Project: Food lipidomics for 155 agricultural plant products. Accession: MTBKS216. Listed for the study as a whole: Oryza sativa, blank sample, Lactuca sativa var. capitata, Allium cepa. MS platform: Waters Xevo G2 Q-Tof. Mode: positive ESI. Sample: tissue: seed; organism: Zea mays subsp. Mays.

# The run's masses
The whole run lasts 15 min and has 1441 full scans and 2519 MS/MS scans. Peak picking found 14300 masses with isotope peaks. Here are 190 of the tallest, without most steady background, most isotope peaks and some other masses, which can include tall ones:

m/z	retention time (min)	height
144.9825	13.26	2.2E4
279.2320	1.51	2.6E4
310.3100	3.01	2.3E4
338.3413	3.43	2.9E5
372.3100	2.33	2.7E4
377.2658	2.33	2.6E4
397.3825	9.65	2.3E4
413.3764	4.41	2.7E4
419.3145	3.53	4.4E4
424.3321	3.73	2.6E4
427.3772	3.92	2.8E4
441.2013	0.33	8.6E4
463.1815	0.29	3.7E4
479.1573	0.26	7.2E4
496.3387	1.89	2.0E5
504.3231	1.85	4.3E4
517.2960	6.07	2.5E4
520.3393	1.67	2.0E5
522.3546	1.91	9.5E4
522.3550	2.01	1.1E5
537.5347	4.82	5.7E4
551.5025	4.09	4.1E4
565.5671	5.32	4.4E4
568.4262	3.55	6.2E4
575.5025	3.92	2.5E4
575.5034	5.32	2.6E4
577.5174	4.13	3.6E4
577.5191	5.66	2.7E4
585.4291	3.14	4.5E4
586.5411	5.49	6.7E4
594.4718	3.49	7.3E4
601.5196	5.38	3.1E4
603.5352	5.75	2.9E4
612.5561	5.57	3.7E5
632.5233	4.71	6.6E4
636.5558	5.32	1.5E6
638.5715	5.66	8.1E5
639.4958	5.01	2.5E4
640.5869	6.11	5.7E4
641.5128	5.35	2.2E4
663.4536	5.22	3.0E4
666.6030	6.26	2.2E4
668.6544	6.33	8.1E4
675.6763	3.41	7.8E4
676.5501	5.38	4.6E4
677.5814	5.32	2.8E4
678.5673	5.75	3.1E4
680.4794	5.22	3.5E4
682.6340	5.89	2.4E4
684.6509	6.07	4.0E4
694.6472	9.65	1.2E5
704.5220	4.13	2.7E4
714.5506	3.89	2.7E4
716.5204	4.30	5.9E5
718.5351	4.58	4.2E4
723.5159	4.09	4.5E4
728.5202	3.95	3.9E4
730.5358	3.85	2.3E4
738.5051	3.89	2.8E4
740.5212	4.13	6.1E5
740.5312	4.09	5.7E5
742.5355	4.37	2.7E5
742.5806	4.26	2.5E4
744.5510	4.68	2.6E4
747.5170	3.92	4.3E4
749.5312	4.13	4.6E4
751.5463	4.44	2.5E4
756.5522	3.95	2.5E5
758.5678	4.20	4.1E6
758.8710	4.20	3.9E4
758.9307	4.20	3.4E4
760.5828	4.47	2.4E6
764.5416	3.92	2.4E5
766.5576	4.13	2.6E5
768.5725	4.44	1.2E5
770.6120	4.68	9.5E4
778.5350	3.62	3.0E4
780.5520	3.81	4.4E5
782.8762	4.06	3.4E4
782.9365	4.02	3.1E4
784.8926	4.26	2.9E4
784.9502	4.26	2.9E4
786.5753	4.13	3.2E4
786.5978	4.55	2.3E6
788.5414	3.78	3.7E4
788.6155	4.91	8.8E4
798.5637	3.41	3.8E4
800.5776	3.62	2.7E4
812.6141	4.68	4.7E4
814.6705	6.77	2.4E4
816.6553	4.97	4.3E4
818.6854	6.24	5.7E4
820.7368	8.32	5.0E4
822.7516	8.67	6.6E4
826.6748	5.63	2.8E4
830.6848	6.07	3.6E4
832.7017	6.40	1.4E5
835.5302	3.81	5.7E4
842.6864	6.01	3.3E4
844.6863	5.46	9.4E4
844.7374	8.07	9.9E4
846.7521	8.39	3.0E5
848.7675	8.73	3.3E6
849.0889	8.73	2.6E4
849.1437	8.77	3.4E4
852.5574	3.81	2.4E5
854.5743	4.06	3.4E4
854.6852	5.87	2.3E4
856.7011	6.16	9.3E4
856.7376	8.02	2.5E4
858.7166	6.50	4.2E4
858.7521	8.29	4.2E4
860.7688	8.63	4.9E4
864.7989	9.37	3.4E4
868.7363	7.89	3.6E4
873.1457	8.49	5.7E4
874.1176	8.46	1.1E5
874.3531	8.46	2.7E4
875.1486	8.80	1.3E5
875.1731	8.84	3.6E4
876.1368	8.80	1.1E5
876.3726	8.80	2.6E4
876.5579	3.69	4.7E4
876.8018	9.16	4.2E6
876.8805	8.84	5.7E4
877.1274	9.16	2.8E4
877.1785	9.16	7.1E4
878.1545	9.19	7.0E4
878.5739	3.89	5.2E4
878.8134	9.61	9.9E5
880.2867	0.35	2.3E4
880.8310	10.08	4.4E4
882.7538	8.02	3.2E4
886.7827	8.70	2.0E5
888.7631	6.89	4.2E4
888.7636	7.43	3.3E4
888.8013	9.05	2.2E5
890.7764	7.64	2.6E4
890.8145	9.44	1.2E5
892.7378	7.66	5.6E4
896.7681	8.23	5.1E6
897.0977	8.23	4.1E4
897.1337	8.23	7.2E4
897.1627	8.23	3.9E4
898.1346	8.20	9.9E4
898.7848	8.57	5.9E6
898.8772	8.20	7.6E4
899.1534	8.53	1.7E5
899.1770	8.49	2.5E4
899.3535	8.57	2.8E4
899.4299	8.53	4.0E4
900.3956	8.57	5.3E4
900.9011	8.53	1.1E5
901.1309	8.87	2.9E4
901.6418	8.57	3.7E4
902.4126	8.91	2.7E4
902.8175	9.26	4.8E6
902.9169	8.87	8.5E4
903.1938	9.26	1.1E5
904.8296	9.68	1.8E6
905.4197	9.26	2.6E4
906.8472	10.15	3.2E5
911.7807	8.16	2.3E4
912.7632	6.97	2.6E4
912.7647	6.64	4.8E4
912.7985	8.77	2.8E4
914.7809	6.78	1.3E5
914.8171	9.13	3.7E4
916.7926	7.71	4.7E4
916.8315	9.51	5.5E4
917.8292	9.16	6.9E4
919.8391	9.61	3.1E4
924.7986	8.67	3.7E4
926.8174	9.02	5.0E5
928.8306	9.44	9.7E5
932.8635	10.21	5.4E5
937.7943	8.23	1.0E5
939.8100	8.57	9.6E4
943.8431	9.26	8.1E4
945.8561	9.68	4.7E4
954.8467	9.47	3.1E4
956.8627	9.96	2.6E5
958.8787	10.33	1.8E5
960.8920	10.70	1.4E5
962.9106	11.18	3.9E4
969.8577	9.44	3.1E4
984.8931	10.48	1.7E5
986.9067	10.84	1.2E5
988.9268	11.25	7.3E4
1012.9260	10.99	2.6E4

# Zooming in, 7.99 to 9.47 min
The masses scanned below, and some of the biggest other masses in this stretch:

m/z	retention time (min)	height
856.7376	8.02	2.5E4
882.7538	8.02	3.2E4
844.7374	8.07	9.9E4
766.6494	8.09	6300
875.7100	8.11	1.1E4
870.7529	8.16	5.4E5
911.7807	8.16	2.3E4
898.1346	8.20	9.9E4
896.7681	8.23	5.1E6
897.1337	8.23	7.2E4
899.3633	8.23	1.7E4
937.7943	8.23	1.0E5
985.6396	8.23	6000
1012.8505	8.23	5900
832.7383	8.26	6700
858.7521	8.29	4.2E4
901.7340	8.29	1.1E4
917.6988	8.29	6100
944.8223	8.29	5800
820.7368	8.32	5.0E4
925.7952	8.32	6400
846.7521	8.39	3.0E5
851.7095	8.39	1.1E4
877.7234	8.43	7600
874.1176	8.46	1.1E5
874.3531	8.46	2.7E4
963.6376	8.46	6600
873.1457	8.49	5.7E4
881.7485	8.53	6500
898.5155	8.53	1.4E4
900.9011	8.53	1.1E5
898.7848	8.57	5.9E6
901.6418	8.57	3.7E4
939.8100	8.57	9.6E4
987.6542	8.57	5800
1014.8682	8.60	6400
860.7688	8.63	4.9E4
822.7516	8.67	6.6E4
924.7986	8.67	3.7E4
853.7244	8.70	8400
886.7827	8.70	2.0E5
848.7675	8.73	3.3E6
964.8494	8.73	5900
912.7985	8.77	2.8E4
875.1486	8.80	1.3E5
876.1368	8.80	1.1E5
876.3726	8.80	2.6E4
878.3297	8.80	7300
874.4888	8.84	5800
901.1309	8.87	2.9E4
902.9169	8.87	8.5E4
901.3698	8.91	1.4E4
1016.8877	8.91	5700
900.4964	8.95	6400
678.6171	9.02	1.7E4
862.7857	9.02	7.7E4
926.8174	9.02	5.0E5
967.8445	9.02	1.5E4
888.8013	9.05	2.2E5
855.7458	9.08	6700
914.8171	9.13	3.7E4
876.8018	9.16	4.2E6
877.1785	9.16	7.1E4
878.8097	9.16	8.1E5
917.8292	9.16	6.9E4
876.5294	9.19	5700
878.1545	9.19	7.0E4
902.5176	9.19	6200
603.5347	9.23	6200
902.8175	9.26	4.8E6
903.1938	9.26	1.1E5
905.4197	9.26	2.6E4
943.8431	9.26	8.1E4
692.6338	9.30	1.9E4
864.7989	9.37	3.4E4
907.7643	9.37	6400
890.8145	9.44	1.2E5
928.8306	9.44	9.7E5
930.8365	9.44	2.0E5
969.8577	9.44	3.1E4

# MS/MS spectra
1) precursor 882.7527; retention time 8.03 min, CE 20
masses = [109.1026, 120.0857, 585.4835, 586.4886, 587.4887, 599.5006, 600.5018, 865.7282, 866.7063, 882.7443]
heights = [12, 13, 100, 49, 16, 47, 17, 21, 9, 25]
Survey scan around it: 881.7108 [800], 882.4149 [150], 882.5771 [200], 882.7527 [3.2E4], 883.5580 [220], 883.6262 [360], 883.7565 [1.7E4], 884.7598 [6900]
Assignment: triacylglycerol; TG 53:6; C56H96O6; [M+NH4]+.
Peak formulas, by exact mass: 882.7443: C56H100NO6+ (precursor); 865.7282: C56H97O6+ (NH3 lost); 599.5006: C39H67O4+

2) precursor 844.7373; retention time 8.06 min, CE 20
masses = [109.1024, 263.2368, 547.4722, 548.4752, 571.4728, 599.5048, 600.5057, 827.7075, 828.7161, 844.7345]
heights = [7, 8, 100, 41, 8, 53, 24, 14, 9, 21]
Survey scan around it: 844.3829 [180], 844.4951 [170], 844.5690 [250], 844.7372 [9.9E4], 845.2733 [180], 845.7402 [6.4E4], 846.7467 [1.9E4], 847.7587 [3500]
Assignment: triacylglycerol; TG 50:4; C53H94O6; [M+NH4]+.
Peak formulas, by exact mass: 844.7345: C53H98NO6+ (precursor); 827.7075: C53H95O6+ (NH3 lost); 599.5048: C39H67O4+; 571.4728: C37H63O4+; 547.4722: C35H63O4+; 263.2368: C18H31O+

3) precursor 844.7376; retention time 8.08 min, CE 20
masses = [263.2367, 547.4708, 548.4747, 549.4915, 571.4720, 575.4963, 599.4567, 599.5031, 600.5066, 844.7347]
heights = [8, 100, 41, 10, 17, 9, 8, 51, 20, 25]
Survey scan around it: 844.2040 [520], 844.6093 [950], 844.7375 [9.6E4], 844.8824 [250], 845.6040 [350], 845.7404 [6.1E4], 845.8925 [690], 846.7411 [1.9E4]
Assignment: Lipid: TG 50:4 (C53H94O6, [M+NH4]+).
Peak formulas, by exact mass: 844.7347: C53H98NO6+ (precursor); 599.5031: C39H67O4+; 571.4720: C37H63O4+; 549.4915: C35H65O4+; 547.4708: C35H63O4+; 263.2367: C18H31O+

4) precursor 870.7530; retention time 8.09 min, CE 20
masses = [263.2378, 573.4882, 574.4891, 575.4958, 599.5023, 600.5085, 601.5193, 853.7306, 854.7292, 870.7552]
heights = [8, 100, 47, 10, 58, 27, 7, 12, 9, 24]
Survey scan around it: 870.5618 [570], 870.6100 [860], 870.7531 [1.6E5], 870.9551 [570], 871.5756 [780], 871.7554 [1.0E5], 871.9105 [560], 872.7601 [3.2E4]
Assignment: [M+NH4]+ of TG 52:5, C55H96O6 (rule-based lipid annotation).
Peak formulas, by exact mass: 870.7552: C55H100NO6+ (precursor); 853.7306: C55H97O6+ (NH3 lost); 601.5193: C39H69O4+; 599.5023: C39H67O4+; 573.4882: C37H65O4+; 263.2378: C18H31O+

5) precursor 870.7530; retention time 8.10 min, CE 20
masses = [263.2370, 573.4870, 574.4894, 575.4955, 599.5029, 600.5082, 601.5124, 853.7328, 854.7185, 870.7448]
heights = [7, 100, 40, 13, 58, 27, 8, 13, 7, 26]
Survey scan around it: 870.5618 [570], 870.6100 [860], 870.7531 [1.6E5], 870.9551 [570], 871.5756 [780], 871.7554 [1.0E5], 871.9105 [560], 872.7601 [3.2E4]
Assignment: Level 3: TG 52:5 | C55H96O6 | [M+NH4]+.
Peak formulas, by exact mass: 870.7448: C55H100NO6+ (precursor); 854.7185: C54H96NO6+ (CH4 lost); 853.7328: C55H97O6+ (NH3 lost); 599.5029: C39H67O4+; 573.4870: C37H65O4+; 263.2370: C18H31O+

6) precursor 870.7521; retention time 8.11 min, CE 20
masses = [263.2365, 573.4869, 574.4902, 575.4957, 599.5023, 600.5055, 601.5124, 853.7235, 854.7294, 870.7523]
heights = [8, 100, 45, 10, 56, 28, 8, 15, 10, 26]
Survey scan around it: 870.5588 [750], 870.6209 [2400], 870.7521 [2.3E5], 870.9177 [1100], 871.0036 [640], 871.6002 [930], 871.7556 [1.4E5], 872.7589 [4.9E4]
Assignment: [M+NH4]+ of TG 52:5, C55H96O6 (rule-based lipid annotation).
Peak formulas, by exact mass: 870.7523: C55H100NO6+ (precursor); 853.7235: C55H97O6+ (NH3 lost); 599.5023: C39H67O4+; 573.4869: C37H65O4+; 263.2365: C18H31O+

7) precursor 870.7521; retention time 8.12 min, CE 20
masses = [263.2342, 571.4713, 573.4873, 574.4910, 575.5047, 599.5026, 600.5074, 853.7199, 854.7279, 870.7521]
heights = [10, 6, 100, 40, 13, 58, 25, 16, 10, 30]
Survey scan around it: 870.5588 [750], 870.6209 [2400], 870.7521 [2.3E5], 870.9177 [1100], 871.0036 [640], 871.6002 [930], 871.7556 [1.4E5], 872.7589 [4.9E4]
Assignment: Level 3: TG 52:5 | C55H96O6 | [M+NH4]+.
Peak formulas, by exact mass: 870.7521: C55H100NO6+ (precursor); 854.7279: C54H96NO6+ (CH4 lost); 599.5026: C39H67O4+; 575.5047: C37H67O4+; 573.4873: C37H65O4+; 571.4713: C37H63O4+

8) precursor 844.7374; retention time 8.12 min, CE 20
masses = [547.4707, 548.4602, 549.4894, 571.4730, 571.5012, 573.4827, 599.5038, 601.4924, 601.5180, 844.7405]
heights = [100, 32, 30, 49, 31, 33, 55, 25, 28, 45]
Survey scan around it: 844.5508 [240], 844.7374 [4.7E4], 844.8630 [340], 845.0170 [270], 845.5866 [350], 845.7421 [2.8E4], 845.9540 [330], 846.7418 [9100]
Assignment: The ion is C53H98NO6+. Class: Glycerolipids.
Peak formulas, by exact mass: 844.7405: C53H98NO6+ (precursor); 601.5180: C39H69O4+; 599.5038: C39H67O4+; 571.4730: C37H63O4+; 549.4894: C35H65O4+; 547.4707: C35H63O4+

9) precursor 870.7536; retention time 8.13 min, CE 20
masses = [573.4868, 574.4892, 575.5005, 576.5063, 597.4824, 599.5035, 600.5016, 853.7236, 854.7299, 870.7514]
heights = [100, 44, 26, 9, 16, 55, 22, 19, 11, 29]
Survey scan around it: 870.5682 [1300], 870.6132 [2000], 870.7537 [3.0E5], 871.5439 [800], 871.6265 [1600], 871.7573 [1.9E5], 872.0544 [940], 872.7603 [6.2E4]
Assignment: The ion is C55H100NO6+. Class: Glycerolipids.
Peak formulas, by exact mass: 870.7514: C55H100NO6+ (precursor); 853.7236: C55H97O6+ (NH3 lost); 600.5016: C38H66NO4+; 599.5035: C39H67O4+; 575.5005: C37H67O4+; 573.4868: C37H65O4+

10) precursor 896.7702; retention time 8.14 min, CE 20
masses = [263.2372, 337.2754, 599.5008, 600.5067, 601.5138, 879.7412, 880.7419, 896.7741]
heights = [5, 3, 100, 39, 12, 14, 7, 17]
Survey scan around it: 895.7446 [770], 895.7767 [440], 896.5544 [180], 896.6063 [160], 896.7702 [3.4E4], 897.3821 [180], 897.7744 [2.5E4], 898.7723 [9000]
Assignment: triacylglycerol; TG 54:6; C57H98O6; [M+NH4]+.
Peak formulas, by exact mass: 896.7741: C57H102NO6+ (precursor); 879.7412: C57H99O6+ (NH3 lost); 599.5008: C39H67O4+; 263.2372: C18H31O+

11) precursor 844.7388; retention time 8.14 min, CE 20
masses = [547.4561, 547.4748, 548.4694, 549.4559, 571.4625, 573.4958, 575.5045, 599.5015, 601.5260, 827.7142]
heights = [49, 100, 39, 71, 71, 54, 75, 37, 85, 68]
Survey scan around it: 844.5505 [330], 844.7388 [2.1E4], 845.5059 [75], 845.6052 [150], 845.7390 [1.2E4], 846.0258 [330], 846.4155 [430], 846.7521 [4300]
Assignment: The ion is C53H98NO6+. Class: Glycerolipids.
Peak formulas, by exact mass: 827.7142: C53H95O6+ (NH3 lost); 599.5015: C39H67O4+; 575.5045: C37H67O4+; 571.4625: C36H61NO4+•; 548.4694: C34H62NO4+; 547.4748: C35H63O4+; 547.4561: C34H61NO4+•

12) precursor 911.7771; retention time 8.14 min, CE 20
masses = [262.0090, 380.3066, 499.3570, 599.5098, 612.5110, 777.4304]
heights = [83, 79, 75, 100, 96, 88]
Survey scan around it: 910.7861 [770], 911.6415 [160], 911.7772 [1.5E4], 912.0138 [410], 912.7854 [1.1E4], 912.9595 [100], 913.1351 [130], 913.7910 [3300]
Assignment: The ion is C57H103N2O6+. Another ion of the same compound would help confirm this.
Peak formulas, by exact mass: 499.3570: C35H47O2+; 380.3066: C27H40O+•

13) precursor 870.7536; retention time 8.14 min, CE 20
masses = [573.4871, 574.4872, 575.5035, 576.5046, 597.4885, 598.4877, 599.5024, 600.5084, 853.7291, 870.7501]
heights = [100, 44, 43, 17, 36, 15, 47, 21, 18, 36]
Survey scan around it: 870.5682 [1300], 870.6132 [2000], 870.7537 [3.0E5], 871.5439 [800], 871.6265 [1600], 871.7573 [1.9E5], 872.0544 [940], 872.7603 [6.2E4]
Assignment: [M+NH4]+ of TG 52:5, C55H96O6 (rule-based lipid annotation).
Peak formulas, by exact mass: 870.7501: C55H100NO6+ (precursor); 853.7291: C55H97O6+ (NH3 lost); 599.5024: C39H67O4+; 597.4885: C39H65O4+; 575.5035: C37H67O4+; 573.4871: C37H65O4+

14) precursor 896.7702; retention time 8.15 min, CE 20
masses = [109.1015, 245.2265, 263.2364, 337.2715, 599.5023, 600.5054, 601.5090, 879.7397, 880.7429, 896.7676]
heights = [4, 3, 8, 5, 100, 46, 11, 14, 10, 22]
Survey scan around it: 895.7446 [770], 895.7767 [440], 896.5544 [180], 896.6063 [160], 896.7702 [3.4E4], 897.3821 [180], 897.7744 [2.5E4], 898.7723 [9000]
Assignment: [M+NH4]+ of TG 54:6, C57H98O6 (rule-based lipid annotation).
Peak formulas, by exact mass: 896.7676: C57H102NO6+ (precursor); 880.7429: C56H98NO6+ (CH4 lost); 879.7397: C57H99O6+ (NH3 lost); 599.5023: C39H67O4+; 337.2715: C21H37O3+; 263.2364: C18H31O+

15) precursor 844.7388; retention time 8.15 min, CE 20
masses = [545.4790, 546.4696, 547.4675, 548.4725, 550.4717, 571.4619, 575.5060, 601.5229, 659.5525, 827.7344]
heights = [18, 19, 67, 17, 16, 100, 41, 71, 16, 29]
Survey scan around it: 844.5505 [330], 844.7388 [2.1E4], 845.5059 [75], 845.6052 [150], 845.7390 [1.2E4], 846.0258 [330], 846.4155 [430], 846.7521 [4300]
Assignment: The ion is C53H98NO6+. Class: Glycerolipids.
Peak formulas, by exact mass: 827.7344: C53H97NO5+•; 659.5525: C41H73NO5+•; 601.5229: C39H69O4+; 575.5060: C37H67O4+; 571.4619: C36H61NO4+•; 546.4696: C31H64NO6+; 545.4790: C32H65O6+

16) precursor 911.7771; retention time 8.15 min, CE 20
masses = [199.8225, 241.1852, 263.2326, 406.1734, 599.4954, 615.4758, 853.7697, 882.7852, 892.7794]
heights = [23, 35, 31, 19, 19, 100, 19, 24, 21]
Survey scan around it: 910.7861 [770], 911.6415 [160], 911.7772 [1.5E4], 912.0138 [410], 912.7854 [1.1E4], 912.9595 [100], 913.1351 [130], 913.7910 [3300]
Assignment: The ion is C57H103N2O6+. Another ion of the same compound would help confirm this.
Peak formulas, by exact mass: 853.7697: C56H101O5+ (CH2N2O lost); 615.4758: C37H63N2O5+; 599.4954: C34H67N2O6+; 263.2326: C13H31N2O3+

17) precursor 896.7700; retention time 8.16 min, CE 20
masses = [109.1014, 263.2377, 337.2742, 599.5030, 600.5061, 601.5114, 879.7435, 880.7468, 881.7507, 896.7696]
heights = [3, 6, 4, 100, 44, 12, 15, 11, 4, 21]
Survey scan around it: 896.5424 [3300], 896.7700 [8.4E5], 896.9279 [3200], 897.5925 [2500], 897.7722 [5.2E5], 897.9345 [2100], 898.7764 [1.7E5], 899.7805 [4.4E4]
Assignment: triacylglycerol; TG 54:6; C57H98O6; [M+NH4]+.
Peak formulas, by exact mass: 896.7696: C57H102NO6+ (precursor); 880.7468: C57H100O6+•; 879.7435: C57H99O6+ (NH3 lost); 599.5030: C39H67O4+; 337.2742: C21H37O3+; 263.2377: C18H31O+

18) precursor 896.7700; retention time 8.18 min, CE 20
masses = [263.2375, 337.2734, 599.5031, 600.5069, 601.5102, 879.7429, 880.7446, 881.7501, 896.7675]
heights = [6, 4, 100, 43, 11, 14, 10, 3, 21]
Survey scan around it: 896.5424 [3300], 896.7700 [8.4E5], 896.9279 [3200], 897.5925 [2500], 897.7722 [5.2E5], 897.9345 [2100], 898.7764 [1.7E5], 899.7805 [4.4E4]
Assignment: Level 3: TG 54:6 | C57H98O6 | [M+NH4]+.
Peak formulas, by exact mass: 896.7675: C57H102NO6+ (precursor); 880.7446: C56H98NO6+ (CH4 lost); 879.7429: C57H99O6+ (NH3 lost); 599.5031: C39H67O4+; 337.2734: C21H37O3+; 263.2375: C18H31O+

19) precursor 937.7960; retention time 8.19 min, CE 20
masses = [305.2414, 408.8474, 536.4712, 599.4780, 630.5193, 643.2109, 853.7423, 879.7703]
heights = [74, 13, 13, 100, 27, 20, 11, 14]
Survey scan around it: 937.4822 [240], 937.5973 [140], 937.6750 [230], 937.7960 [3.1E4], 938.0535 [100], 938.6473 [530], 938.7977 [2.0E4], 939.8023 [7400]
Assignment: The ion is C59H105N2O6+. Another ion of the same compound would help confirm this.
Peak formulas, by exact mass: 879.7703: C57H101NO5+•; 630.5193: C40H70O5+•; 599.4780: C37H63N2O4+; 536.4712: C36H60N2O+•

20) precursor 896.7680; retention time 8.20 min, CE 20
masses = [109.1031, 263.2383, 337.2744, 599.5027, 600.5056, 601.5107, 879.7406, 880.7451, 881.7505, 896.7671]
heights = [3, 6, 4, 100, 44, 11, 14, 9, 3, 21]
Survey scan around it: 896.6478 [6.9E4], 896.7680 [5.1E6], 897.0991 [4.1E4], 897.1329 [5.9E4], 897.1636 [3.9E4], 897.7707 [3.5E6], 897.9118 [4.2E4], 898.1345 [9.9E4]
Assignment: Lipid: TG 54:6 (C57H98O6, [M+NH4]+).
Peak formulas, by exact mass: 896.7671: C57H102NO6+ (precursor); 879.7406: C57H99O6+ (NH3 lost); 599.5027: C39H67O4+; 263.2383: C18H31O+

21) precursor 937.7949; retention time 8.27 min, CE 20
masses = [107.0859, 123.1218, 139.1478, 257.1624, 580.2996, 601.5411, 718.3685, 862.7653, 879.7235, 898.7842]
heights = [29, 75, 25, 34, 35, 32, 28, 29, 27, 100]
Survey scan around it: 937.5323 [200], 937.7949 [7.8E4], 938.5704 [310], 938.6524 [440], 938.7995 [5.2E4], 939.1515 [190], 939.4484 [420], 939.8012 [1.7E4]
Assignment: The ion is C59H105N2O6+. Another ion of the same compound would help confirm this.
Peak formulas, by exact mass: 898.7842: C57H104NO6+ (C2HN lost); 879.7235: C55H95N2O6+ (C4H10 lost); 862.7653: C57H100NO4+ (C2H5NO2 lost); 601.5411: C36H73O6+; 139.1478: C10H19+; 107.0859: C8H11+

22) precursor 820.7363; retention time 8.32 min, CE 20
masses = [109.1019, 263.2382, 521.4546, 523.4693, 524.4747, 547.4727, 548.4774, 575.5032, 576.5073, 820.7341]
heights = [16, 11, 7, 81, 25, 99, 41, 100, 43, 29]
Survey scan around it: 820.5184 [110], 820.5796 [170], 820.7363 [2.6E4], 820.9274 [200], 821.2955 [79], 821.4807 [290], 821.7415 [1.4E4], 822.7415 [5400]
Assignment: triacylglycerol; TG 48:2; C51H94O6; [M+NH4]+.
Peak formulas, by exact mass: 820.7341: C51H98NO6+ (precursor); 575.5032: C37H67O4+; 547.4727: C35H63O4+; 523.4693: C33H63O4+; 521.4546: C33H61O4+; 263.2382: C18H31O+; 109.1019: C8H13+

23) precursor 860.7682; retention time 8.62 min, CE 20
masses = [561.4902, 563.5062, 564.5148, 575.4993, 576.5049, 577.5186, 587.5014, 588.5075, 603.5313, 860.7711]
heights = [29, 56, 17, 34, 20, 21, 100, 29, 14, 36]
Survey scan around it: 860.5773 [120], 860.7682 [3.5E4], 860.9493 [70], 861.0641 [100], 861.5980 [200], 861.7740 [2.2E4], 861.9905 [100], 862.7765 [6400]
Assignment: triacylglycerol; TG 51:3; C54H98O6; [M+NH4]+.
Peak formulas, by exact mass: 860.7711: C54H102NO6+ (precursor); 603.5313: C39H71O4+; 587.5014: C38H67O4+; 577.5186: C37H69O4+; 563.5062: C36H67O4+; 561.4902: C36H65O4+

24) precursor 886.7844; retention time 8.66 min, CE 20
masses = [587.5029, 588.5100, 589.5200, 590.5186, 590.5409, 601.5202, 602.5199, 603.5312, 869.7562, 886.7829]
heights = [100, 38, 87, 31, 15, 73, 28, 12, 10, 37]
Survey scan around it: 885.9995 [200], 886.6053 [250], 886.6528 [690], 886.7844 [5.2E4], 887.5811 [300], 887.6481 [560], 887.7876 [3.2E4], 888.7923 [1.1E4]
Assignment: triacylglycerol; TG 53:4; C56H100O6; [M+NH4]+.
Peak formulas, by exact mass: 886.7829: C56H104NO6+ (precursor); 869.7562: C56H101O6+ (NH3 lost); 603.5312: C39H71O4+; 601.5202: C39H69O4+; 589.5200: C38H69O4+; 588.5100: C38H68O4+•; 587.5029: C38H67O4+

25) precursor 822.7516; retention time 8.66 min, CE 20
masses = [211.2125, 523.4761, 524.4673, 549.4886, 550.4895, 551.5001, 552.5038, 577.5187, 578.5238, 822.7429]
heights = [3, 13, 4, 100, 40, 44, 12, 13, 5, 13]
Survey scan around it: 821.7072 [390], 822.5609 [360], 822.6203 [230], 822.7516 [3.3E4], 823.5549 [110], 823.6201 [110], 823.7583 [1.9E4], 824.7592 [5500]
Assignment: Lipid: TG 48:1 (C51H96O6, [M+NH4]+).
Peak formulas, by exact mass: 577.5187: C37H69O4+; 551.5001: C35H67O4+; 549.4886: C35H65O4+; 524.4673: C32H62NO4+

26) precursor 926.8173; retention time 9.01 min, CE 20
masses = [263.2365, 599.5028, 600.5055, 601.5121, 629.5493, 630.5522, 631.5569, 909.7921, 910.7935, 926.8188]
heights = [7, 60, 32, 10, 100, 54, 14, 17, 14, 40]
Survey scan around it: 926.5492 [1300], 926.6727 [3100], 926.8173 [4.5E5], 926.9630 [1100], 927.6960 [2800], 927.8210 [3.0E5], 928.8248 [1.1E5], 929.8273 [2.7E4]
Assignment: Lipid: TG 56:5 (C59H104O6, [M+NH4]+).
Peak formulas, by exact mass: 926.8188: C59H108NO6+ (precursor); 910.7935: C59H106O6+•; 909.7921: C59H105O6+ (NH3 lost); 629.5493: C41H73O4+; 599.5028: C39H67O4+; 263.2365: C18H31O+

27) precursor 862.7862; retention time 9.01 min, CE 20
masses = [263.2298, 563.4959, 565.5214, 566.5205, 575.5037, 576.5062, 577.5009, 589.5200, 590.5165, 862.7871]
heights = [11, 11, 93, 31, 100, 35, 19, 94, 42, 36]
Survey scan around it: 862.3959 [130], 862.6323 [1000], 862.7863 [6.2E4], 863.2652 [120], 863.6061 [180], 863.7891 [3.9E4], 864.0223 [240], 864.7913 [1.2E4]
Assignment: The ion is C54H104NO6+. Class: Glycerolipids.
Peak formulas, by exact mass: 862.7871: C54H104NO6+ (precursor); 590.5165: C37H68NO4+; 589.5200: C38H69O4+; 575.5037: C37H67O4+; 565.5214: C36H69O4+

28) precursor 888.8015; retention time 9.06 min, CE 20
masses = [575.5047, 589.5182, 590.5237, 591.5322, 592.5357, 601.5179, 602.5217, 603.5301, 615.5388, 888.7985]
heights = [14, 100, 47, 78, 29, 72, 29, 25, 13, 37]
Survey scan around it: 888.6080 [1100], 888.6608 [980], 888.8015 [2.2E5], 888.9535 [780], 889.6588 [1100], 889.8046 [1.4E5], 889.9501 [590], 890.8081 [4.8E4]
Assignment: Level 3: TG 53:3 | C56H102O6 | [M+NH4]+.
Peak formulas, by exact mass: 888.7985: C56H106NO6+ (precursor); 615.5388: C40H71O4+; 601.5179: C39H69O4+; 591.5322: C38H71O4+; 589.5182: C38H69O4+; 575.5047: C37H67O4+

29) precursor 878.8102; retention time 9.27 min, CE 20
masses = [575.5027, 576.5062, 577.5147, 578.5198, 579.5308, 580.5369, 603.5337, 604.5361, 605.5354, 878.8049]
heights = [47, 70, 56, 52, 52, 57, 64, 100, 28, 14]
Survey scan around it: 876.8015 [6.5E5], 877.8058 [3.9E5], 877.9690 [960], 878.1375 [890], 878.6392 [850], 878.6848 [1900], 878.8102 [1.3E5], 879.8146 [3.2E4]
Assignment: The ion is C55H106NO6+. What was isolated is the M+2 isotope of that ion.

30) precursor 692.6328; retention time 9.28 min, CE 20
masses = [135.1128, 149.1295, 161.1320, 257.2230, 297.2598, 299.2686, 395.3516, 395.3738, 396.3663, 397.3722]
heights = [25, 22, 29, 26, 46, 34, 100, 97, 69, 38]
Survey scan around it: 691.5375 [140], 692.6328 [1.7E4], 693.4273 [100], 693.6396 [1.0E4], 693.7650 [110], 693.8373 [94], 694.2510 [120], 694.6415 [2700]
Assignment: The ion is C47H82NO2+. A better scan would help confirm this.

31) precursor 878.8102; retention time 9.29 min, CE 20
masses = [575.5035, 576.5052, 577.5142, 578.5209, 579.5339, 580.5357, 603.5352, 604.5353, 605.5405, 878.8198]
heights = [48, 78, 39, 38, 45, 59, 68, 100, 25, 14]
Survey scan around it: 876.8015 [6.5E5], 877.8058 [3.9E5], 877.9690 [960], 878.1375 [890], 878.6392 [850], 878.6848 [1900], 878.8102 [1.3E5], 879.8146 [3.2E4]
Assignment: The ion is C55H106NO6+. What was isolated is the M+2 isotope of that ion.

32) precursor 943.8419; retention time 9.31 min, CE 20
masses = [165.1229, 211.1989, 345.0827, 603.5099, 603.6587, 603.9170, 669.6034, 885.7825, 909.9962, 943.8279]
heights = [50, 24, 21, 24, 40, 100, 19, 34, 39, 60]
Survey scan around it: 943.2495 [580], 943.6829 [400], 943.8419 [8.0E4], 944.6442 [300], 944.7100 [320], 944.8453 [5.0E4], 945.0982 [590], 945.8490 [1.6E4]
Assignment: The ion is C59H111N2O6+. Another ion of the same compound would help confirm this.
Peak formulas, by exact mass: 885.7825: C56H103NO6+•; 669.6034: C41H81O6+; 603.6587: C41H83N2+; 603.5099: C37H67N2O4+; 165.1229: C6H17N2O3+

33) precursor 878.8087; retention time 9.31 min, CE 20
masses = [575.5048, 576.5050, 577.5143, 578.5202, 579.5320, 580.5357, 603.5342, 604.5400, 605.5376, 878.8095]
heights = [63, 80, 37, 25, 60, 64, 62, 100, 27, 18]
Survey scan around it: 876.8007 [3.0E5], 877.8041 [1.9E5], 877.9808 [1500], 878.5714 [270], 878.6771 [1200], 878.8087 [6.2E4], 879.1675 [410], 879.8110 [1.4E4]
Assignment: The ion is C55H106NO6+. Class: Glycerolipids. What was isolated is the M+2 isotope of that ion.

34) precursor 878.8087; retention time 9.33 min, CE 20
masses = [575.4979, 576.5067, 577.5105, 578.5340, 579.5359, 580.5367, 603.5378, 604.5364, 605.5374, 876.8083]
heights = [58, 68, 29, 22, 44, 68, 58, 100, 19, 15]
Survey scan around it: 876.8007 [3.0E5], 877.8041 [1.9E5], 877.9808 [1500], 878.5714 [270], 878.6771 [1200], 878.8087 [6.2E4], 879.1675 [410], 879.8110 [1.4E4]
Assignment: The ion is C55H106NO6+. What was isolated is the M+2 isotope of that ion.

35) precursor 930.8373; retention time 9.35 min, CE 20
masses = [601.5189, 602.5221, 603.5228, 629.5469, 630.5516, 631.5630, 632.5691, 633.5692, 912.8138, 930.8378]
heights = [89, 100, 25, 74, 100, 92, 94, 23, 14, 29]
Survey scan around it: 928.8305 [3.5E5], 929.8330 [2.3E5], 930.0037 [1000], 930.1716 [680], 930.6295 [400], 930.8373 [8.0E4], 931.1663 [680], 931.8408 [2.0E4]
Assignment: The ion is C59H110NO6+. What was isolated is the M+2 isotope of that ion.

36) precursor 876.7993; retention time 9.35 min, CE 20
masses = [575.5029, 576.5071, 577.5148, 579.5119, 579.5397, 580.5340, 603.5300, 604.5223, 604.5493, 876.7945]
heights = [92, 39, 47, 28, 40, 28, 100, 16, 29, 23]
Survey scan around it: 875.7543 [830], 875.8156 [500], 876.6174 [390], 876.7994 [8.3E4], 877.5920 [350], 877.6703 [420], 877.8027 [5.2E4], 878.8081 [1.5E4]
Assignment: The ion is C55H106NO6+. A better scan would help confirm this.

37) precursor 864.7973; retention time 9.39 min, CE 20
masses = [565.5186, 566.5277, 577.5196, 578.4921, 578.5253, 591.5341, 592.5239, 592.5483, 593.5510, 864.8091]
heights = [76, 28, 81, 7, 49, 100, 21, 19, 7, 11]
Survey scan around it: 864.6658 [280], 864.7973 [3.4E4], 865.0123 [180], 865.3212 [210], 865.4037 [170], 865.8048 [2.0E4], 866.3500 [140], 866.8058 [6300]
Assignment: Lipid: TG 51:1 (C54H102O6, [M+NH4]+).
Peak formulas, by exact mass: 864.8091: C54H106NO6+ (precursor); 591.5341: C38H71O4+; 577.5196: C37H69O4+; 565.5186: C36H69O4+

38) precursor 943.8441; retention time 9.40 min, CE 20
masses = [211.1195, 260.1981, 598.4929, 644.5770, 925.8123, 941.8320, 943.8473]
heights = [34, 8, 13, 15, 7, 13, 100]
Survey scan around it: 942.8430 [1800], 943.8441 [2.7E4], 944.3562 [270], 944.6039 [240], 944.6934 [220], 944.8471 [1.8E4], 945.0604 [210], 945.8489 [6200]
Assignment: The ion is C59H111N2O6+. Another ion of the same compound would help confirm this.
Peak formulas, by exact mass: 943.8473: C59H111N2O6+ (precursor); 925.8123: C59H107NO6+•; 644.5770: C42H76O4+•; 211.1195: C11H17NO3+•

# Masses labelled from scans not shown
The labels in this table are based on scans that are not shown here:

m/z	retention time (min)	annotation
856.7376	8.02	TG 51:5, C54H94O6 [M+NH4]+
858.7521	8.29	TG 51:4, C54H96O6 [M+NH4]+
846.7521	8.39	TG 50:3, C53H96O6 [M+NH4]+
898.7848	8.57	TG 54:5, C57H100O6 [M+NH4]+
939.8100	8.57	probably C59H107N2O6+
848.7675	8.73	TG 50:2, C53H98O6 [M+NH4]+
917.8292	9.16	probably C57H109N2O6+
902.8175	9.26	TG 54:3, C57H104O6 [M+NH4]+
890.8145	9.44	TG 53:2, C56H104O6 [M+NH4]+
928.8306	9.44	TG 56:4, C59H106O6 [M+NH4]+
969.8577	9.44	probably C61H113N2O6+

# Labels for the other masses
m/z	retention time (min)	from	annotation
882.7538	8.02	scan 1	TG 53:6, C56H96O6 [M+NH4]+
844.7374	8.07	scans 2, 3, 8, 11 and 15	TG 50:4, C53H94O6 [M+NH4]+
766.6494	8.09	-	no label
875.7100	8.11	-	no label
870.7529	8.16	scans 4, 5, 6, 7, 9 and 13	TG 52:5, C55H96O6 [M+NH4]+
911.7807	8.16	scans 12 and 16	probably C57H103N2O6+
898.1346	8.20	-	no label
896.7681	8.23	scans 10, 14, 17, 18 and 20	TG 54:6, C57H98O6 [M+NH4]+
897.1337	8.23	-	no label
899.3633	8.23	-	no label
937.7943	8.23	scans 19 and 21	probably C59H105N2O6+
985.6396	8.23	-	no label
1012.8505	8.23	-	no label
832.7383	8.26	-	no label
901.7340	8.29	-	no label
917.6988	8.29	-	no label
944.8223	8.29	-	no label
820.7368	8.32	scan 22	TG 48:2, C51H94O6 [M+NH4]+
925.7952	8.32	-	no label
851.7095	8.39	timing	probably [M+Na]+ of the molecule that gives 846.7521 (TG 50:3)
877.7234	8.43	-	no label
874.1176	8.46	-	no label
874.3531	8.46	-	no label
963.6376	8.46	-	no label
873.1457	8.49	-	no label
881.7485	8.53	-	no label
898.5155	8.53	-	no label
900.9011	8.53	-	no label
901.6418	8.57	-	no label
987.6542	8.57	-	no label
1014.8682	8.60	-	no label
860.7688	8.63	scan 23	TG 51:3, C54H98O6 [M+NH4]+
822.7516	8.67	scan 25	TG 48:1, C51H96O6 [M+NH4]+
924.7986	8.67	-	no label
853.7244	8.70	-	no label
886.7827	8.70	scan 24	TG 53:4, C56H100O6 [M+NH4]+
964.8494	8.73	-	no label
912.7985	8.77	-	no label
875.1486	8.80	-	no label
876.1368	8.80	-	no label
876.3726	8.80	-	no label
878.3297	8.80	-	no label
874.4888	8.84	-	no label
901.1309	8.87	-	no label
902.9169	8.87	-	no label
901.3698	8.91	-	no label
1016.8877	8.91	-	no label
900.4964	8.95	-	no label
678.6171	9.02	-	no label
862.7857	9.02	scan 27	C54H104NO6+
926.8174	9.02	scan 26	TG 56:5, C59H104O6 [M+NH4]+
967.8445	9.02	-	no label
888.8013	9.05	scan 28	TG 53:3, C56H102O6 [M+NH4]+
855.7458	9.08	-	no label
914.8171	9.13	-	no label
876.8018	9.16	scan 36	probably C55H106NO6+
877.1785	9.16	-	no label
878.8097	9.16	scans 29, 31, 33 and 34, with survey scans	probably an isotope peak of 876.8018
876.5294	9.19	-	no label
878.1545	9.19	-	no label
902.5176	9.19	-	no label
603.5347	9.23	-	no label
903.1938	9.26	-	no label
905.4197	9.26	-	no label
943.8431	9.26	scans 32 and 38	probably C59H111N2O6+
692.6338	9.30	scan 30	probably C47H82NO2+
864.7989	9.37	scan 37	TG 51:1, C54H102O6 [M+NH4]+
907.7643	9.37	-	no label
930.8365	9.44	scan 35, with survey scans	probably an isotope peak of 928.8306

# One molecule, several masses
- At 8.39 min, 2 masses probably come from one molecule, TG 50:3 (C53H96O6): 846.7521 [M+NH4]+ and 851.7095 [M+Na]+.